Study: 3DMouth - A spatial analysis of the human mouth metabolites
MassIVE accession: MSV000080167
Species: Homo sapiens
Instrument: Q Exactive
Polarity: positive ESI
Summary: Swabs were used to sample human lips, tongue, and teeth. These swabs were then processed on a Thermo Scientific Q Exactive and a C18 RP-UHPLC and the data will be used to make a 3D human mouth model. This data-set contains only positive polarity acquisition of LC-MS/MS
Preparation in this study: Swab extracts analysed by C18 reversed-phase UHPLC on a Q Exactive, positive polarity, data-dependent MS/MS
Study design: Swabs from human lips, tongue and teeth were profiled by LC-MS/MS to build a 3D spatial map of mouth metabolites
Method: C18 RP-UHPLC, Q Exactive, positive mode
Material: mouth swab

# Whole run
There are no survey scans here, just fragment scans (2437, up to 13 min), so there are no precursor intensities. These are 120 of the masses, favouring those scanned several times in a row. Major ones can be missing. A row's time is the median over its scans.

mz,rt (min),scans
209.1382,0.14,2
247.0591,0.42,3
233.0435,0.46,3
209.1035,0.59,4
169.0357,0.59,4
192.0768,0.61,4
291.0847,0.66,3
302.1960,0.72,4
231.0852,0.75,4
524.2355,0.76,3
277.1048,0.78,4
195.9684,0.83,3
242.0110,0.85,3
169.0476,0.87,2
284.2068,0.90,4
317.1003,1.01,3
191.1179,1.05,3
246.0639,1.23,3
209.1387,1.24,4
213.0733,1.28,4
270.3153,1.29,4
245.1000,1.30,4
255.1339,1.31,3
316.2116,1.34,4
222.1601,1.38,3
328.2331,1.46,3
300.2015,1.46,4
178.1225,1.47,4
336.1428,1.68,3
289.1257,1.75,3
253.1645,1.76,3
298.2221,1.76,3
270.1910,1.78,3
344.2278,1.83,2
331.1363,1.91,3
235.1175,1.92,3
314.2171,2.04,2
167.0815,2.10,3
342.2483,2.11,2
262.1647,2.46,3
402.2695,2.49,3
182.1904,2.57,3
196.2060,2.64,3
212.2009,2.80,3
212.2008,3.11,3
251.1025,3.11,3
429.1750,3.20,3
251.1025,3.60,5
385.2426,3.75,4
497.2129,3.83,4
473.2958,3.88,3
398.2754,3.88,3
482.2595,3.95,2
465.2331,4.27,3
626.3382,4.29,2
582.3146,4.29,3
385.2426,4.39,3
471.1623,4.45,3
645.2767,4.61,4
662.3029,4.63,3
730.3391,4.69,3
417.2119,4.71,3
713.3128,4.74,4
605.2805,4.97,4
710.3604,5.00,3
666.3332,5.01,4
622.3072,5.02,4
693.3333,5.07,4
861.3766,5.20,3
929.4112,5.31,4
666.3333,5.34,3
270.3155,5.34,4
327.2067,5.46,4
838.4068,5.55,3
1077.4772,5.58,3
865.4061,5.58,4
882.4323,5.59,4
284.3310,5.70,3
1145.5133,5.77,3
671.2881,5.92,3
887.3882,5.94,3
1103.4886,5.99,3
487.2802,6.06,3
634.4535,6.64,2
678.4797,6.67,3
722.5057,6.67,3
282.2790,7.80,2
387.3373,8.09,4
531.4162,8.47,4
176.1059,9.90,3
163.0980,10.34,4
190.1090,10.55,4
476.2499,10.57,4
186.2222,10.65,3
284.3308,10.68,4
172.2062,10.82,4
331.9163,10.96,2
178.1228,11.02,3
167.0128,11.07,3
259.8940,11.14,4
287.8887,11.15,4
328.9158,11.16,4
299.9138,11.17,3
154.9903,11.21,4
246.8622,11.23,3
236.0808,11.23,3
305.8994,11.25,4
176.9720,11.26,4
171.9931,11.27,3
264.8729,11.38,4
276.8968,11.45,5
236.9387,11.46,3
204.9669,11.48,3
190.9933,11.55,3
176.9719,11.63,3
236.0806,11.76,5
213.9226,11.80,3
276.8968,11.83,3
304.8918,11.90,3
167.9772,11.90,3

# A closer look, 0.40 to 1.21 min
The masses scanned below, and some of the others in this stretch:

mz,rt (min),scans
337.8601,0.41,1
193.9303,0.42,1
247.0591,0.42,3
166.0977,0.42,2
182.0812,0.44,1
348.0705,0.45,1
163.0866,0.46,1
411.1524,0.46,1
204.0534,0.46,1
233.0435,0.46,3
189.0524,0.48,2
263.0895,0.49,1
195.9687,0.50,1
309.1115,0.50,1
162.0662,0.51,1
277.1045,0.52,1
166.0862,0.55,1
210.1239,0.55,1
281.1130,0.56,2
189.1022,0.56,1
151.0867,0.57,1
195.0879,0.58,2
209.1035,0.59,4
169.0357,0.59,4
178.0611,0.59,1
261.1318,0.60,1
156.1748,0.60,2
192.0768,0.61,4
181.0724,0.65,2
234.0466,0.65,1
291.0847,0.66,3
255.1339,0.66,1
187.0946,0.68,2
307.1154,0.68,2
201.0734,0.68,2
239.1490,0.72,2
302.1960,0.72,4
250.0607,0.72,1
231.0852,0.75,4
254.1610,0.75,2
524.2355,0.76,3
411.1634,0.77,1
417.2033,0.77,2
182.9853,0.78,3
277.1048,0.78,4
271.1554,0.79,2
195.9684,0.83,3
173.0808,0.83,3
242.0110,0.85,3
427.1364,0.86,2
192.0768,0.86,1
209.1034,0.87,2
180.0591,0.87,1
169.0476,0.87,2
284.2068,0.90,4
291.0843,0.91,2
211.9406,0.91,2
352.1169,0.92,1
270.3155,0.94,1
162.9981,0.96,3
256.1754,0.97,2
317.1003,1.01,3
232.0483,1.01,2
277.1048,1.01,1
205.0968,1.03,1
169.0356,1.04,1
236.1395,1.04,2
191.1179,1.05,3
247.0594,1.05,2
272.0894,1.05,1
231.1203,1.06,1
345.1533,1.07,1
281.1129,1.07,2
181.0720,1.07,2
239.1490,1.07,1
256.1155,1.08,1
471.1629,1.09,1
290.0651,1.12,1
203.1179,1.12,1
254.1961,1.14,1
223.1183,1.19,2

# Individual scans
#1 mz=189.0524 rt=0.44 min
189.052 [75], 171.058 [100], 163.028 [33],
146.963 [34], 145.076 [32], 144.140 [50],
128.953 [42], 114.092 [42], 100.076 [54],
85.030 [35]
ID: Fragments with one fitting formula: 85.030 C4H5O2+.

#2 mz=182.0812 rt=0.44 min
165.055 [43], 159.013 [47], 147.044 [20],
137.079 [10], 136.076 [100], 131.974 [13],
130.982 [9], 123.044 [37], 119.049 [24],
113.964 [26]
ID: [M+H]+ of C9H11NO3, probably Tyrosine, NC(Cc1ccc(O)cc1)C(=O)O. (p = 0.85). Class: Carboxylic acids and derivatives.
Candidates for C9H11NO3 [M+H]+, with the chance of each:
Tyrosine, NC(Cc1ccc(O)cc1)C(=O)O, p=0.85
other, p=0.15
Peak formulas, by exact mass:
165.055 C9H9O3+ (NH3 lost)
147.044 C9H7O2+ (H2O + NH3 lost)
136.076 C8H10NO+ tyrosine immonium
123.044 C7H7O2+ (C2H5NO lost)
119.049 C8H7O+ (CH5NO2 lost)

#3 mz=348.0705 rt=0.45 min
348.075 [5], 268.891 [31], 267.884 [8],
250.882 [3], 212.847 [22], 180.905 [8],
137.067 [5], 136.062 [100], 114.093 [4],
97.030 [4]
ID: [M+H]+ of C10H14N5O7P; best candidate, uncertain: adenosine 5'-monophosphate, Nc1ncnc2c1ncn2C1OC(COP(=O)(O)O)C(O)C1O. (p = 0.61). Class: Purine nucleotides.
Candidates for C10H14N5O7P [M+H]+, with the chance of each:
adenosine 5'-monophosphate, Nc1ncnc2c1ncn2C1OC(COP(=O)(O)O)C(O)C1O, p=0.61
7-(5-O-phosphono-ribofuranosyl)-7H-purin-2-amine, N=c1nc2ncn(C3OC(COP(=O)(O)O)C(O)C3O)c2c[nH]1, p=0.05
Alpha-adenosine monophosphate, Nc1ncnc2ncn(C3OC(COP(=O)(O)O)C(O)C3O)c12, p=0.04
2'-Adenylic acid, Nc1ncnc2c1ncn2C1OC(CO)C(O)C1OP(=O)(O)O, p=0.03
other, p=0.27
Peak formulas, by exact mass:
348.075 C10H15N5O7P+ precursor
114.093 C6H12NO+

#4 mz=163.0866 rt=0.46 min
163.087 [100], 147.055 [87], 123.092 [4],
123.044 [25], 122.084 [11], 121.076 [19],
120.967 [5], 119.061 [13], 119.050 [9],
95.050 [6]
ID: C9H11N2O+; most likely C9H10N2O as [M+H]+. No structure assigned. (p = 0.84).
Peak formulas, by exact mass:
163.087 C9H11N2O+ precursor
147.055 C8H7N2O+ (CH4 lost)
121.076 C7H9N2+ (C2H2O lost)
119.061 C7H7N2+ (C2H4O lost)
119.050 C8H7O+ (CH4N2 lost)
95.050 C6H7O+ (C3H4N2 lost)

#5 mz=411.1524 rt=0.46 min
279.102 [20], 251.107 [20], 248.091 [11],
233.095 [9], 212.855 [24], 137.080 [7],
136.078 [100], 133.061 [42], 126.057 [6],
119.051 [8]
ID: Tentatively Tyr-Asp-Asn, NC(=O)CC(NC(=O)C(CC(=O)O)NC(=O)C(N)Cc1ccc(O)cc1)C(=O)O or a related isomer (C17H22N4O8, [M+H]+). This scan alone may not settle the call. (p = 0.58).
Peak formulas, by exact mass:
136.078 C8H10NO+
133.061 C4H9N2O3+
119.051 C8H7O+

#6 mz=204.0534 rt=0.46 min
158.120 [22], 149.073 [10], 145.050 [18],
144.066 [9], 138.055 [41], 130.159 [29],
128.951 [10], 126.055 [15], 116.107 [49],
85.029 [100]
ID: Best ion formula, uncertain: C8H11KN3O+. This ion alone may not settle the call.

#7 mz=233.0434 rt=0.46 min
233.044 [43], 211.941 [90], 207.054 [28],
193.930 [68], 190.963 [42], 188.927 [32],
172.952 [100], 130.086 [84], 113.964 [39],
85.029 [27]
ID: Likely inorganic or metal-containing ion. This scan alone may not settle the call. (p = 0.78)

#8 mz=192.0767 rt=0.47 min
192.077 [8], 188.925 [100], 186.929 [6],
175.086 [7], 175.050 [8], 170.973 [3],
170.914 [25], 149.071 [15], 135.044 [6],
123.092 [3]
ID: Best ion formula, uncertain: C9H10N3O2+. Much of the strong signal is not assigned to this ion.

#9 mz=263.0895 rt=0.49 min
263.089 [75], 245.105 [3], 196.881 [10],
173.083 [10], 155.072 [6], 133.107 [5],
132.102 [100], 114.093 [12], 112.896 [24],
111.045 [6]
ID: Fragments with one fitting formula: 114.093 C6H12NO+, 111.045 C6H7O2+.

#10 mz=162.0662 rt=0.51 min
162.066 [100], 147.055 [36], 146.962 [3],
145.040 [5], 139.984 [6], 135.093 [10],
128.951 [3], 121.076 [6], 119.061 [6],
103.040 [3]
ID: Ion formula C8H8N3O+; adduct and structure open. This scan alone may not settle the call.

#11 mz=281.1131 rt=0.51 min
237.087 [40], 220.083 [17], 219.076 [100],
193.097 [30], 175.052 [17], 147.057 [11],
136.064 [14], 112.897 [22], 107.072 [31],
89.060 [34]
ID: Best ion formula, uncertain: C13H17N2O5+. This scan alone may not settle the call. (p = 0.73).
Candidates for C13H18N2O6 [M+H-H2O]+, with the chance of each:
Cc1ccc(NC(=O)OCCO)cc1NC(=O)OCCO, p=0.16
other, p=0.84
Peak formulas, by exact mass:
237.087 C11H13N2O4+ (C2H4O lost)
219.076 C11H11N2O3+ (C2H6O2 lost)
193.097 C10H13N2O2+ (C3H4O3 lost)
107.072 C4H11O3+
89.060 C4H9O2+

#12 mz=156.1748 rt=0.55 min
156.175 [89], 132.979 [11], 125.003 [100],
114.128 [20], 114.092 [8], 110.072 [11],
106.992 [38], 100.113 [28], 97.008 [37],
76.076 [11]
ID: Ion formula C10H22N+; adduct and structure open. Much of the strong signal is not assigned to this ion.

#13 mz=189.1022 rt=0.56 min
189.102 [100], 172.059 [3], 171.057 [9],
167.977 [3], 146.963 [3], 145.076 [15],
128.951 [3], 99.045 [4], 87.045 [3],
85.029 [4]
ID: C11H13N2O+; most likely C11H12N2O as [M+H]+. No structure assigned.

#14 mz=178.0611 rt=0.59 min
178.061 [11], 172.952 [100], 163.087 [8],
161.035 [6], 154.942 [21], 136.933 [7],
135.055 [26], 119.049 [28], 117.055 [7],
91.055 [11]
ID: Ion formula C8H8N3O2+; adduct and structure open.

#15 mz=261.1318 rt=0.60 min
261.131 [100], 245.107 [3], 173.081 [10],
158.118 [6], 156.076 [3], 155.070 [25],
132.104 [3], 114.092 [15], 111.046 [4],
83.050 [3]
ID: Best ion formula, uncertain: C10H22NaO6+. This ion alone may not settle the call. (p = 0.62).
Peak formulas, by exact mass:
261.131 C10H22NaO6+ precursor
111.046 C6H7O2+
83.050 C5H7O+

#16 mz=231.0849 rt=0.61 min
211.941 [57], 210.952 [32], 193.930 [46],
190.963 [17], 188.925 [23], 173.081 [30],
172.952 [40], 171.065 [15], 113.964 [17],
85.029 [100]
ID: Best ion formula, uncertain: C9H12N4NaO2+. This scan alone may not settle the call. Much of the strong signal is not assigned to this ion.

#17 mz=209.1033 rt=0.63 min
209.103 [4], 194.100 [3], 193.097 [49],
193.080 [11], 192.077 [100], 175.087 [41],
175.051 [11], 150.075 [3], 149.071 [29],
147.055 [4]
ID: C9H13N4O2+; most likely C9H12N4O2 as [M+H]+. No structure assigned. (p = 0.72).
Candidates for C9H12N4O2 [M+H]+, with the chance of each:
[3-(carbamoylamino)-4-methylphenyl]urea, Cc1ccc(NC(N)=O)cc1NC(N)=O, p=0.41
[3-(carbamoylamino)-2-methylphenyl]urea, Cc1c(NC(N)=O)cccc1NC(N)=O, p=0.03
other, p=0.56
Peak formulas, by exact mass:
209.103 C9H13N4O2+ precursor
192.077 C9H10N3O2+ (NH3 lost)
149.071 C8H9N2O+ (CH4N2O lost)
147.055 C8H7N2O+ (CH6N2O lost)

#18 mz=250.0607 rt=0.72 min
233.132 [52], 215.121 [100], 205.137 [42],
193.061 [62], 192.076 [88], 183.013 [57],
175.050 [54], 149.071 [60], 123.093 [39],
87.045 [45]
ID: Fragments with one fitting formula: 87.045 C4H7O2+.

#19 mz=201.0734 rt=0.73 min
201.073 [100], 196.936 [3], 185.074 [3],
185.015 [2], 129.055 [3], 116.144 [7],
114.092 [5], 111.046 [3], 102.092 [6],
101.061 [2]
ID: Best ion formula, uncertain: C7H14NaO5+. The call may need more than this one scan.

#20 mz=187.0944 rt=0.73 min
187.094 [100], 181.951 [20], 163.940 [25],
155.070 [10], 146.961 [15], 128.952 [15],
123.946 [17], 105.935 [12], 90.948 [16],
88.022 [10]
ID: Likely inorganic or metal-containing ion. (p = 0.80)

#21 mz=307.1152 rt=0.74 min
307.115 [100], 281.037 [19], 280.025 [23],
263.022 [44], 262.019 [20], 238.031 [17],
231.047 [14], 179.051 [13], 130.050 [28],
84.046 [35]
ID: Fragments with one fitting formula: 84.046 C4H6NO+.

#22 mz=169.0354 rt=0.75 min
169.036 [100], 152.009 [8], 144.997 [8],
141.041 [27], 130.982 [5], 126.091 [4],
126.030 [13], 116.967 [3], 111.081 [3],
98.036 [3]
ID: [M+H]+ of C5H4N4O3; best candidate, uncertain: Uric acid, O=c1[nH]c(=O)c2[nH]c(O)nc2[nH]1. (p = 0.61). Class: Imidazopyrimidines.
Candidates for C5H4N4O3 [M+H]+, with the chance of each:
Uric acid, O=c1[nH]c(=O)c2[nH]c(O)nc2[nH]1, p=0.61
2,4-dihydro-1H-pyrazolo[4,3-d]pyrimidine-3,5,7-trione, O=c1[nH]c(=O)c2[nH][nH]c(=O)c2[nH]1, p=0.13
other, p=0.26
Peak formulas, by exact mass:
169.036 C5H5N4O3+ precursor
141.041 C4H5N4O2+ (CO lost)
126.030 C4H4N3O2+ (HNCO lost)
98.036 C3H4N3O+ (C2HNO2 lost)

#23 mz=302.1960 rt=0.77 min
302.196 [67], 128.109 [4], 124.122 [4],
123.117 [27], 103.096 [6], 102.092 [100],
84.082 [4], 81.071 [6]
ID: [M+H]+ of C15H27NO5; best candidate, uncertain: CC1(C)CC(OC(=O)CCC(=O)O)CC(C)(C)N1CCO. (p = 0.66).
Candidates for C15H27NO5 [M+H]+, with the chance of each:
CC1(C)CC(OC(=O)CCC(=O)O)CC(C)(C)N1CCO, p=0.66
CC1(C)CC(O)CC(C)(C)N1CCOC(=O)CCC(=O)O, p=0.05
CCON1C(C)(C)CC(OC(=O)CCC(=O)O)CC1(C)C, p=0.04
CC(O)N1C(C)(C)CC(OC(=O)CCC(=O)O)CC1(C)C, p=0.03
other, p=0.22
Peak formulas, by exact mass:
302.196 C15H28NO5+ precursor
123.117 C9H15+
102.092 C5H12NO+
81.071 C6H9+

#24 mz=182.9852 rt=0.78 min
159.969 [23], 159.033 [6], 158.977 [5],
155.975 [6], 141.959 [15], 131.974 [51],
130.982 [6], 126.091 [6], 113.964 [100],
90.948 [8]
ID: Likely inorganic or metal-containing ion. (p = 0.80)

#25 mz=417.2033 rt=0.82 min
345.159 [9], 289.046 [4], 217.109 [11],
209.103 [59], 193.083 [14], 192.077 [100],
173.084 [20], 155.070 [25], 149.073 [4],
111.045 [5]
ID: Best ion formula, uncertain: C18H25N8O4+. This ion alone may not settle the call. (p = 0.53).
Peak formulas, by exact mass:
289.046 C9H5N8O4+
217.109 C11H13N4O+
209.103 C9H13N4O2+
192.077 C9H10N3O2+
149.073 C8H9N2O+
111.045 C6H7O2+

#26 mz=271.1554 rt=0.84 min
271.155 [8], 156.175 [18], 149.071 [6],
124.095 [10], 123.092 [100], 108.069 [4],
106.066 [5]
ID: Best ion formula, uncertain: C15H19N4O+. (p = 0.70).
Candidates for C15H18N4O [M+H]+, with the chance of each:
1,3-bis(5-amino-2-methylphenyl)urea, Cc1ccc(N)cc1NC(=O)Nc1cc(N)ccc1C, p=0.45
1,3-bis(3-amino-4-methylphenyl)urea, Cc1ccc(NC(=O)Nc2ccc(C)c(N)c2)cc1N, p=0.05
1,3-bis(3-amino-2-methylphenyl)urea, Cc1c(N)cccc1NC(=O)Nc1cccc(N)c1C, p=0.03
other, p=0.47
Peak formulas, by exact mass:
271.155 C15H19N4O+ precursor
149.071 C8H9N2O+
123.092 C7H11N2+
106.066 C7H8N+

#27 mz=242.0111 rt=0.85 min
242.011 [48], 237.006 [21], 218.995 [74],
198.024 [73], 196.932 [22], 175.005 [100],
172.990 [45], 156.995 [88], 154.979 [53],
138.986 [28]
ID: Probably not a sample metabolite as such: iron adduct ion, FeC8H12NO4+. (p = 0.91)

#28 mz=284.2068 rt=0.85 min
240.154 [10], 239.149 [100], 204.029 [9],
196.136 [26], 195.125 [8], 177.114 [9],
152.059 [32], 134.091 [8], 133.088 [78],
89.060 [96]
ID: Best ion formula, uncertain: C12H30NO6+. (p = 0.58).
Candidates for C12H26O6 [M+NH4]+, with the chance of each:
3,6,9,12,15-Pentaoxaheptadecan-1-ol, CCOCCOCCOCCOCCOCCO, p=0.26
other, p=0.74
Peak formulas, by exact mass:
239.149 C10H23O6+ (C2H7N lost)
89.060 C4H9O2+

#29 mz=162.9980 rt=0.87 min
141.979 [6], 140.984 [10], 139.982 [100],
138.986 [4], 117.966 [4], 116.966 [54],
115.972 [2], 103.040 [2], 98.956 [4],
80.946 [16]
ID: Likely inorganic or metal-containing ion. (p = 0.80)

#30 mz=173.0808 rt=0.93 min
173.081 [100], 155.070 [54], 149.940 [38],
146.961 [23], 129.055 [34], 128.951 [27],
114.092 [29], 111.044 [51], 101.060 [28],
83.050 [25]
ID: Best ion formula, uncertain: C8H13O4+. May be an in-source fragment.

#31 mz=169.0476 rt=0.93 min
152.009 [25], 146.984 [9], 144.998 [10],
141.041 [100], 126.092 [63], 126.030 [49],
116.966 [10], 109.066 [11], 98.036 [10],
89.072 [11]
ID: Best ion formula, uncertain: C6H10NaO4+. This scan alone may not settle the call.

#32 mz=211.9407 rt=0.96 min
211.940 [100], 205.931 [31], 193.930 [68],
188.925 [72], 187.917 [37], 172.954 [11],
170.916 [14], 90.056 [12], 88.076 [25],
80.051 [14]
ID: Likely inorganic or metal-containing ion. This scan alone may not settle the call. (p = 0.77)

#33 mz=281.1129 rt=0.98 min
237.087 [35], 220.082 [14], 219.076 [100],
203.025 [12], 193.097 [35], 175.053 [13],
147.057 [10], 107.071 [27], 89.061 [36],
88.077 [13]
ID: Best ion formula, uncertain: C13H17N2O5+. This scan alone may not settle the call. (p = 0.70).
Candidates for C13H18N2O6 [M+H-H2O]+, with the chance of each:
Cc1ccc(NC(=O)OCCO)cc1NC(=O)OCCO, p=0.16
other, p=0.84
Peak formulas, by exact mass:
237.087 C11H13N2O4+ (C2H4O lost)
219.076 C11H11N2O3+ (C2H6O2 lost)
193.097 C10H13N2O2+ (C3H4O3 lost)
147.057 C8H7N2O+
107.071 C4H11O3+
89.061 C4H9O2+
88.077 C4H10NO+

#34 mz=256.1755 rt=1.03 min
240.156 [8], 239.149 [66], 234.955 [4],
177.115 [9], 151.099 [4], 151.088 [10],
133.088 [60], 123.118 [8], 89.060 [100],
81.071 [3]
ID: [M+NH4]+ of C10H22O6, probably pentaethylene glycol, OCCOCCOCCOCCOCCO. (p = 0.89). Class: Organooxygen compounds.
Candidates for C10H22O6 [M+NH4]+, with the chance of each:
pentaethylene glycol, OCCOCCOCCOCCOCCO, p=0.89
other, p=0.11
Peak formulas, by exact mass:
239.149 C10H23O6+ (NH3 lost)
123.118 C9H15+
89.060 C4H9O2+ (*CCOCCO)

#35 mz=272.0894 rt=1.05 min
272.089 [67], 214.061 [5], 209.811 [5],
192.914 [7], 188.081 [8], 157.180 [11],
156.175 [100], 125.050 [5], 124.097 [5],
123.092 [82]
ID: Ion formula C13H15NNaO4+; adduct and structure open. This ion alone may not settle the call. Much of the strong signal is not assigned to this ion.

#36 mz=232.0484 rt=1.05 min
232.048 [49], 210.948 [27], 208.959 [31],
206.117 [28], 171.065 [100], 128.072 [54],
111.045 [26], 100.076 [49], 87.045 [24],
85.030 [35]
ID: Fragments with one fitting formula: 128.072 C6H10NO2+, 111.045 C6H7O2+, 87.045 C4H7O2+, 85.030 C4H5O2+.

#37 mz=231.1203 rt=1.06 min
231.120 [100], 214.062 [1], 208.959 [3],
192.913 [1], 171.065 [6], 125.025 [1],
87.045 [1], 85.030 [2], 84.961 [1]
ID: Best ion formula, uncertain: C9H20NaO5+. This scan alone may not settle the call.

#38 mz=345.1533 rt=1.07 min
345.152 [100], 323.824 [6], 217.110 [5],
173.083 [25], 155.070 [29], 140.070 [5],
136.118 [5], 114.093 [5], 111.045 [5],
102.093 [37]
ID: Best ion formula, uncertain: C14H26NaO8+. This ion alone may not settle the call.

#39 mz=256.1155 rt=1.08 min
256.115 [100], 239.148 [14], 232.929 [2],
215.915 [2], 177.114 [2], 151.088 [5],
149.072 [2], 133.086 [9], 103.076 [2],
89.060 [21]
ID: C10H19NNaO5+; most likely C10H19NO5 as [M+Na]+. No structure assigned. This scan alone may not settle the call. (p = 0.83).
Peak formulas, by exact mass:
256.115 C10H19NNaO5+ precursor
177.114 C8H17O4+ (C2H2NNaO lost)
103.076 C5H11O2+
89.060 C4H9O2+

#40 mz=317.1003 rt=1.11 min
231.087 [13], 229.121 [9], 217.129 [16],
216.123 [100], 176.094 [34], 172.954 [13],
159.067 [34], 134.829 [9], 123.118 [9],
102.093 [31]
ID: Fragments with one fitting formula: 123.118 C9H15+.

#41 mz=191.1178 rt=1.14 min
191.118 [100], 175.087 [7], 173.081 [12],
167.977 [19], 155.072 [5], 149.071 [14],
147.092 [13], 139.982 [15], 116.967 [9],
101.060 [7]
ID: Best ion formula, uncertain: C11H15N2O+. This scan alone may not settle the call.

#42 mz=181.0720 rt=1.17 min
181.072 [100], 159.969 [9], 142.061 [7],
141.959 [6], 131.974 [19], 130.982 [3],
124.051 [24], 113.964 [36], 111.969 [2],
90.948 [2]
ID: Ion formula C7H9N4O2+; adduct and structure open.

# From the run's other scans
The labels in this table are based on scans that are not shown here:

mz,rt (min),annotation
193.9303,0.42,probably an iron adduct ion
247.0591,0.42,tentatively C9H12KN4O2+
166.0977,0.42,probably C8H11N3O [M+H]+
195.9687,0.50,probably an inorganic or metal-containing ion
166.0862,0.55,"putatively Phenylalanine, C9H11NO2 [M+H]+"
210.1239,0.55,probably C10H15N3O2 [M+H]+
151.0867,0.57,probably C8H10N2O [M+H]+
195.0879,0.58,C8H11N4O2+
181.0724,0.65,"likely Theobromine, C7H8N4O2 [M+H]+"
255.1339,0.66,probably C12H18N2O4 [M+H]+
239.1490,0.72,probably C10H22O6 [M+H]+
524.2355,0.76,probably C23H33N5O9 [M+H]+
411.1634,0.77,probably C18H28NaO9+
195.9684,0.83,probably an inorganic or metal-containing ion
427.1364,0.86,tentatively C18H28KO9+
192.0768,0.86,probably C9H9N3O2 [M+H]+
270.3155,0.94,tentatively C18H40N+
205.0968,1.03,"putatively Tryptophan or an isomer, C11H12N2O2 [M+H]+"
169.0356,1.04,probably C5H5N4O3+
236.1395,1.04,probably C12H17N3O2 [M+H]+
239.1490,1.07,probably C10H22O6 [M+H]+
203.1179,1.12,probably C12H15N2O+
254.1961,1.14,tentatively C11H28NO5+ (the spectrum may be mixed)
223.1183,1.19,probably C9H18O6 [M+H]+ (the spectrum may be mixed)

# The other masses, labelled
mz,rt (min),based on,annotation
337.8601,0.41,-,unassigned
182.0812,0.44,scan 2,"likely Tyrosine, C9H11NO3 [M+H]+"
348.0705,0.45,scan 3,"tentatively adenosine 5'-monophosphate, C10H14N5O7P [M+H]+"
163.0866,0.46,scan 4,probably C9H10N2O [M+H]+
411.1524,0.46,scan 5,"tentatively Tyr-Asp-Asn or an isomer, C17H22N4O8 [M+H]+"
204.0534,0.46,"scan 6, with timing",probably [M+K]+ of the molecule that gives 166.0977 (C8H11N3O)
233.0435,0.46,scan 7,probably an inorganic or metal-containing ion
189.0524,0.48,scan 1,unassigned
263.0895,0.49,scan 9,unassigned
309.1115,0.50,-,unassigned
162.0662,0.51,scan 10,probably C8H8N3O+
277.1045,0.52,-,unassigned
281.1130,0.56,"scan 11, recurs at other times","tentatively C13H17N2O5+ (perhaps background, or a peak's tail)"
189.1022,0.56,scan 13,probably C11H12N2O [M+H]+
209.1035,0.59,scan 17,probably C9H12N4O2 [M+H]+
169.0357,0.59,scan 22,"tentatively Uric acid, C5H4N4O3 [M+H]+"
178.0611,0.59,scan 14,probably C8H8N3O2+
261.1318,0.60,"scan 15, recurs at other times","tentatively C10H22NaO6+ (perhaps background, or a peak's tail)"
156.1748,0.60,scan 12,probably C10H22N+ (the spectrum may be mixed)
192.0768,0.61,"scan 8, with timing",probably [M+H-NH3]+ of the molecule that gives 209.1035 (C9H12N4O2)
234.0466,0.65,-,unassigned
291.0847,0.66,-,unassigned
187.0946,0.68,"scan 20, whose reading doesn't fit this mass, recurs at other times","unassigned (perhaps background, or a peak's tail)"
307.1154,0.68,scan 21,unassigned
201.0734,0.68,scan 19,tentatively C7H14NaO5+
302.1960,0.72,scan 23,"tentatively CC1(C)CC(OC(=O)CCC(=O)O)CC(C)(C)N1CCO, C15H27NO5 [M+H]+, usually a lab contaminant"
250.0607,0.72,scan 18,unassigned
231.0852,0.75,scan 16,tentatively C9H12N4NaO2+ (the spectrum may be mixed)
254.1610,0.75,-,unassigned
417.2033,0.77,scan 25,tentatively C18H25N8O4+
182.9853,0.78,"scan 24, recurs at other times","probably an inorganic or metal-containing ion (perhaps background, or a peak's tail)"
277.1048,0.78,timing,probably [M+K]+ of the molecule that gives 239.1490 (C10H22O6)
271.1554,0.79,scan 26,tentatively C15H19N4O+
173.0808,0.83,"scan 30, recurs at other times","tentatively C8H13O4+ (perhaps background, or a peak's tail)"
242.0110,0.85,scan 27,probably an iron adduct ion
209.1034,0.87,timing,probably [M+NH4]+ of the molecule that gives 192.0768 (C9H9N3O2)
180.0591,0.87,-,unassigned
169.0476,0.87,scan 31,tentatively C6H10NaO4+
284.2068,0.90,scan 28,tentatively C12H30NO6+
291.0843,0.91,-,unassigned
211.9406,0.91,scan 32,probably an inorganic or metal-containing ion
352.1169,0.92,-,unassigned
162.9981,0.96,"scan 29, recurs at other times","probably an inorganic or metal-containing ion (perhaps background, or a peak's tail)"
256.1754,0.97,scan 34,"likely pentaethylene glycol, C10H22O6 [M+NH4]+, usually a lab contaminant"
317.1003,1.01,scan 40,unassigned
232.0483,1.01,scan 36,unassigned
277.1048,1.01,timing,"probably [M+K]+ of the molecule that gives 256.1754 (likely pentaethylene glycol), usually a lab contaminant"
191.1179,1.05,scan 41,tentatively C11H15N2O+
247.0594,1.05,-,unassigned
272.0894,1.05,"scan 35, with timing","probably C13H15NNaO4+ (the spectrum may be mixed), though it may just be [M+K]+ of the molecule that gives 256.1155 (C10H19NO5)"
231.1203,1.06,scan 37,tentatively C9H20NaO5+
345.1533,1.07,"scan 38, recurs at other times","tentatively C14H26NaO8+ (perhaps background, or a peak's tail)"
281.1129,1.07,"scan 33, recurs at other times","tentatively C13H17N2O5+ (perhaps background, or a peak's tail)"
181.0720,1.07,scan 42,probably C7H9N4O2+
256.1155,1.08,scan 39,probably C10H19NO5 [M+Na]+
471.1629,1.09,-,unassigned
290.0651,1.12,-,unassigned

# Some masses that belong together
- At 0.42 min, 2 masses probably come from one molecule, C8H11N3O: 166.0977 [M+H]+ and 204.0534 [M+K]+.
- At 0.59 min, 2 masses probably come from one molecule, C9H12N4O2: 209.1035 [M+H]+ and 192.0768 [M+H-NH3]+.
- At 0.72 min, 2 masses probably come from one molecule, C10H22O6: 239.1490 [M+H]+ and 277.1048 [M+K]+.
- At 0.86 min, 2 masses probably come from one molecule, C9H9N3O2: 192.0768 [M+H]+ and 209.1034 [M+NH4]+.
- At 0.97 min, 2 masses probably come from one molecule, likely pentaethylene glycol (C10H22O6), usually a lab contaminant: 256.1754 [M+NH4]+ and 277.1048 [M+K]+.